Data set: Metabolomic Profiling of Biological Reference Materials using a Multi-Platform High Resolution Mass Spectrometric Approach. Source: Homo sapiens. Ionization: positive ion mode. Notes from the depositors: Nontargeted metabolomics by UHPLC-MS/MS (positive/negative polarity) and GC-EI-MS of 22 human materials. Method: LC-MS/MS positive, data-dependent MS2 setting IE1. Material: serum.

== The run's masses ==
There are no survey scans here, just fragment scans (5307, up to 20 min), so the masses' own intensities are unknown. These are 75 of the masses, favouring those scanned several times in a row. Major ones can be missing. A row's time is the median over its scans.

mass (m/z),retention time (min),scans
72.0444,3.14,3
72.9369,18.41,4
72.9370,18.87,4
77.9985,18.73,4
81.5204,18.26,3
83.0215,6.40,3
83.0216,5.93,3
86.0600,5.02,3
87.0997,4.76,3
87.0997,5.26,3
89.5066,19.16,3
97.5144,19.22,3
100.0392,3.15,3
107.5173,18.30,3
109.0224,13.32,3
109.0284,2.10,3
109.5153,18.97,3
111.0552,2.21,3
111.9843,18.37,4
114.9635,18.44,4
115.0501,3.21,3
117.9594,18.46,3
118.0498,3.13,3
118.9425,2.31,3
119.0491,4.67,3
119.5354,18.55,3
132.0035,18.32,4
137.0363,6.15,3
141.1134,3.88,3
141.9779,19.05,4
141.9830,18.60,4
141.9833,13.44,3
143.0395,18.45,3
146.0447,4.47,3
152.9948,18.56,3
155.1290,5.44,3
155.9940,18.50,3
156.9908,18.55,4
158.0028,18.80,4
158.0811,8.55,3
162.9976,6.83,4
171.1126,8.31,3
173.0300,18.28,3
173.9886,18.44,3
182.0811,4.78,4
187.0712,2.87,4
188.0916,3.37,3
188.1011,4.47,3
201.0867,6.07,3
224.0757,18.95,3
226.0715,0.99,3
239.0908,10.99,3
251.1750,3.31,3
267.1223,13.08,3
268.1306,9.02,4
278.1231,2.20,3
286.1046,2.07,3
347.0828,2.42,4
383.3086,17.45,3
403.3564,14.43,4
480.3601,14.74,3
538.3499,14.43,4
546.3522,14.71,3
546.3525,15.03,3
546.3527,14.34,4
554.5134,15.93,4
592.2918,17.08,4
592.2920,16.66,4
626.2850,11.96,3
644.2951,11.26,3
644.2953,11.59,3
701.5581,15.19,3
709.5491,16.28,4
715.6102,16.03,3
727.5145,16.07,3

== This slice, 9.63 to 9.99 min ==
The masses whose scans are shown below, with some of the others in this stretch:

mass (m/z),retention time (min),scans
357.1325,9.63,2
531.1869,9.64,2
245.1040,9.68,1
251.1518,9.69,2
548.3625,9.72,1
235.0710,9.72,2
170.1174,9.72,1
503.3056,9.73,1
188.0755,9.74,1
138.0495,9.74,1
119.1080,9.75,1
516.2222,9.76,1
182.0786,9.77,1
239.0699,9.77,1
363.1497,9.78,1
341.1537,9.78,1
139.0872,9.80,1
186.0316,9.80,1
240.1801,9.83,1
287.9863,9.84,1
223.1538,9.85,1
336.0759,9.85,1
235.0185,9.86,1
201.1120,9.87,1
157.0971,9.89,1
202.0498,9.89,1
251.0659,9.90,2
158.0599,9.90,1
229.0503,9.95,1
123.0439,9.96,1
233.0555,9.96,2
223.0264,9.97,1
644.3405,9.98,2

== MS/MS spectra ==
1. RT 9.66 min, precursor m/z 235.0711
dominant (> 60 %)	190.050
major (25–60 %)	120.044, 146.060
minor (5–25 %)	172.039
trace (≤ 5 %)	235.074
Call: Fragment formulas: 190.050 C10H8NO3+, 146.060 C9H8NO+. The ion is C11H11N2O4+. Confidence 1.00.
Structure candidates, most likely first: 2-[(2-aminobenzoyl)amino]butanedioic acid, Nc1ccccc1C(=O)NC(CC(=O)O)C(=O)O as [M+H-H2O]+ (0.14) | O=C(O)CC1NC(=O)c2ccccc2NC1=O as [M+H]+ (0.03) | other (0.83)

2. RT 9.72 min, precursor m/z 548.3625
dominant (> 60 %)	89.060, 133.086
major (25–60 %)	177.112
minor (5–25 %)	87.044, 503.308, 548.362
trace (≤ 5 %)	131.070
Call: Fragment formulas: 503.308 C22H47O12+, 177.112 C8H17O4+, 133.086 C6H13O3+, 131.070 C6H11O3+, 89.060 C4H9O2+, 87.044 C4H7O2+. Likely formula C24H50O12 ([M+NH4]+, ion C24H54NO12+). Confidence 0.94. Class: Organooxygen compounds.
Structure candidates for C24H50O12 [M+NH4]+, most likely first: CCOCCOCCOCCOCCOCCOCCOCCOCCOCCOCCOCCO (in silico) (0.13) | other (0.87)

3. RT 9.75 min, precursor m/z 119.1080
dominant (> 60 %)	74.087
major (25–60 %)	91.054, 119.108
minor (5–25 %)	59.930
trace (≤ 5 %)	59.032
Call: Neutral losses: CH3NO to 74.087. No confident formula. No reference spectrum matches.

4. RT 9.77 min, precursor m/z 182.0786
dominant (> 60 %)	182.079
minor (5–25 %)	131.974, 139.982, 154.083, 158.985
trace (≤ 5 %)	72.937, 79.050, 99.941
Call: Neutral losses: CO to 154.083. Ion formula probably C7H13NNaO3+. Another ion of the same compound would help confirm this.

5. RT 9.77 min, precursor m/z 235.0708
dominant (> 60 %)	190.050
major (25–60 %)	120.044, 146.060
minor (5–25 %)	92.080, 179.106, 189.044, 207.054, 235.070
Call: Assigned product ions: 190.050 C10H8NO3+, 120.044 C7H6NO+. The ion is C11H11N2O4+. Confidence 1.00.
Structure candidates, most likely first: 2-[(2-aminobenzoyl)amino]butanedioic acid, Nc1ccccc1C(=O)NC(CC(=O)O)C(=O)O as [M+H-H2O]+ (0.14) | O=C(O)CC1NC(=O)c2ccccc2NC1=O as [M+H]+ (0.03) | other (0.83)

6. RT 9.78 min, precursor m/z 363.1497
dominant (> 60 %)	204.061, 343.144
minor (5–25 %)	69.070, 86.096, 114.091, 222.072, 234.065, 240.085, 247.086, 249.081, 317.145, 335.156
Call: Neutral losses: HF to 343.144, CO to 335.156, CH2O2 to 317.145. By mass alone: 114.091 C6H12NO+, 86.096 C5H12N+, 69.070 C5H9+. No confident formula. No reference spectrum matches.

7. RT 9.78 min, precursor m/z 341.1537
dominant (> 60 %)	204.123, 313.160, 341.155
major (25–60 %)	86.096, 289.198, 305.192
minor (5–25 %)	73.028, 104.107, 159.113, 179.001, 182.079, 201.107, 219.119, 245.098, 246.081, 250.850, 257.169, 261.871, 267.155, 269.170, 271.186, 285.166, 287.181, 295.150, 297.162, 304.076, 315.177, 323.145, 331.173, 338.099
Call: By mass alone: 159.113 C7H15N2O2+, 104.107 C5H14NO+, 86.096 C5H12N+, 73.028 C3H5O2+. Often a marker: 104.107 (choline), 86.096 (leucine or isoleucine immonium); isomers are possible. No confident formula. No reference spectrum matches.

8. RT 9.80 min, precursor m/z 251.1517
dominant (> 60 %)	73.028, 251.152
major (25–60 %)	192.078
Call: Neutral losses: C3H9N to 192.078. By mass alone: 73.028 C3H5O2+. No confident formula. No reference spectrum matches.

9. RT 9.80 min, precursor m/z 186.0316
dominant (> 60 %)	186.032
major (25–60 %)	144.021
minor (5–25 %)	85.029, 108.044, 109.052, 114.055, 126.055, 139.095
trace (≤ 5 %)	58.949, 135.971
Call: Likely formula C8H8ClNO2 ([M+H]+, ion C8H9ClNO2+). Confidence 0.96.
Structure candidates for C8H8ClNO2 [M+H]+, most likely first: N-(3-chloro-4-hydroxyphenyl)acetamide, CC(=O)Nc1ccc(O)c(Cl)c1 (0.41) | other (0.59)

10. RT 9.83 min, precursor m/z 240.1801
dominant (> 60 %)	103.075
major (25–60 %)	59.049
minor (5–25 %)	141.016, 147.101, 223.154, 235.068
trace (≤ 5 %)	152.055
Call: Fragments: 223.154 C10H23O5+, 147.101 C7H15O3+, 103.075 C5H11O2+, 59.049 C3H7O+. Tetraglyme, COCCOCCOCCOCCOC; C10H22O5, [M+NH4]+. No standard was run. Confidence 0.97.
Structure candidates for C10H22O5 [M+NH4]+, most likely first: Tetraglyme, COCCOCCOCCOCCOC (0.97) | other (0.03)

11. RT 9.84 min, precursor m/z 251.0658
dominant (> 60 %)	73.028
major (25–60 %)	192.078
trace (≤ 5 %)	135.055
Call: [M+H]+ of C11H10N2O5; best candidate, uncertain: 2-(1,3-benzoxazol-2-ylamino)butanedioic acid, O=C(O)CC(Nc1nc2ccccc2o1)C(=O)O. Confidence 0.50. Class: Carboxylic acids and derivatives. This scan alone may not settle the call.
Structure candidates for C11H10N2O5 [M+H]+, most likely first: 2-(1,3-benzoxazol-2-ylamino)butanedioic acid, O=C(O)CC(Nc1nc2ccccc2o1)C(=O)O (0.50) | O=C(O)CC(C(=O)O)n1c(=O)[nH]c2ccccc21 (in silico) (0.04) | other (0.46)

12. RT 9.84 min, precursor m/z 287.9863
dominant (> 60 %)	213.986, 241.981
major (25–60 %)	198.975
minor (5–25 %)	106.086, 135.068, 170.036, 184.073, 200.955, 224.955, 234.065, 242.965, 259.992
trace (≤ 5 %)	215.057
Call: Peaks explained: 242.965 C9H8BrO3+, 241.981 C9H9BrNO2+, 213.986 C8H9BrNO+, 198.975 C8H8BrO+. Likely formula C10H10BrNO4 ([M+H]+, ion C10H11BrNO4+). Confidence 0.97.
Structure candidates for C10H10BrNO4 [M+H]+, most likely first: O=CNC(Cc1ccc(O)c(Br)c1)C(=O)O (in silico) (0.16) | other (0.84)

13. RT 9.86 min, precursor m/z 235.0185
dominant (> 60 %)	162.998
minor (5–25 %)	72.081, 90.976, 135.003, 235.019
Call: Tentative formulas, best first: C8H12O4PS+, score 0.47. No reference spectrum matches.

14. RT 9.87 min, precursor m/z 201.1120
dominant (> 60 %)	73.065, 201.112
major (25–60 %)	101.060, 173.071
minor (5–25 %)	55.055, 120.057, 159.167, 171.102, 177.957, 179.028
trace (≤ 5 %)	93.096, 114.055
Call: Fragments: 171.102 C9H15O3+, 101.060 C5H9O2+, 73.065 C4H9O+, 55.055 C4H7+. The ion is C10H17O4+. Confidence 1.00.

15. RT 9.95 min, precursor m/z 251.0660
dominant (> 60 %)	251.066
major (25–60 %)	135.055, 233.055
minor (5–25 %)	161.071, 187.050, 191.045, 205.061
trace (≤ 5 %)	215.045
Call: Neutral losses: H2O to 233.055, CH2O2 to 205.061, C2H4O2 to 191.045, CH2O2 + H2O to 187.050. Fragments: 233.055 C11H9N2O4+, 205.061 C10H9N2O3+, 191.045 C9H7N2O3+, 187.050 C10H7N2O2+, 161.071 C9H9N2O+, 135.055 C7H7N2O+. [M+H]+ of C11H10N2O5; best candidate, uncertain: 2-(1,3-benzoxazol-2-ylamino)butanedioic acid, O=C(O)CC(Nc1nc2ccccc2o1)C(=O)O. Confidence 0.59. Class: Carboxylic acids and derivatives.
Structure candidates for C11H10N2O5 [M+H]+, most likely first: 2-(1,3-benzoxazol-2-ylamino)butanedioic acid, O=C(O)CC(Nc1nc2ccccc2o1)C(=O)O (0.59) | O=C(O)CC(C(=O)O)n1c(=O)[nH]c2ccccc21 (in silico) (0.05) | other (0.36)

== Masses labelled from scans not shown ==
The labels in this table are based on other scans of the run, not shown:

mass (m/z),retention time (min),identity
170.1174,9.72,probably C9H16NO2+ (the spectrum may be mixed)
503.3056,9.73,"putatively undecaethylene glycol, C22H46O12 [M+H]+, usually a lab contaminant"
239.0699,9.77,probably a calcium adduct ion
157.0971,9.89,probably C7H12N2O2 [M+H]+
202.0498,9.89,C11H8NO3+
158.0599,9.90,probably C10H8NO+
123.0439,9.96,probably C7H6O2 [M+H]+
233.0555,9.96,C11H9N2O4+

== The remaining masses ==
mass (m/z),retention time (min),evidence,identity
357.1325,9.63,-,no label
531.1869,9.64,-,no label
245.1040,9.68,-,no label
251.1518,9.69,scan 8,no label
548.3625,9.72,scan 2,probably C24H50O12 [M+NH4]+
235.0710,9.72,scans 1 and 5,C11H11N2O4+
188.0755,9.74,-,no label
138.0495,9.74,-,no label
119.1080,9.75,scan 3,no label
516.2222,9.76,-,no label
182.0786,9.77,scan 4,tentatively C7H13NNaO3+
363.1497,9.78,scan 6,no label
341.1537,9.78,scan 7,no label
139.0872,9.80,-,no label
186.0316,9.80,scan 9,probably C8H8ClNO2 [M+H]+
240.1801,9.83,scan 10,"Tetraglyme, C10H22O5 [M+NH4]+, usually a lab contaminant"
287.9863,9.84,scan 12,probably C10H10BrNO4 [M+H]+
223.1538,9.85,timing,"probably [M+H]+ of the molecule that gives 240.1801 (Tetraglyme), usually a lab contaminant"
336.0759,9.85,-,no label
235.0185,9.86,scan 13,no label
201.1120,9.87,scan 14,C10H17O4+
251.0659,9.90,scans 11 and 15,"tentatively 2-(1,3-benzoxazol-2-ylamino)butanedioic acid, C11H10N2O5 [M+H]+"
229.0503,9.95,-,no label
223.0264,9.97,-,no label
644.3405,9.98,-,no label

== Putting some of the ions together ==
- At 9.83 min, 2 masses probably come from one molecule, Tetraglyme (C10H22O5), usually a lab contaminant: 240.1801 [M+NH4]+ and 223.1538 [M+H]+.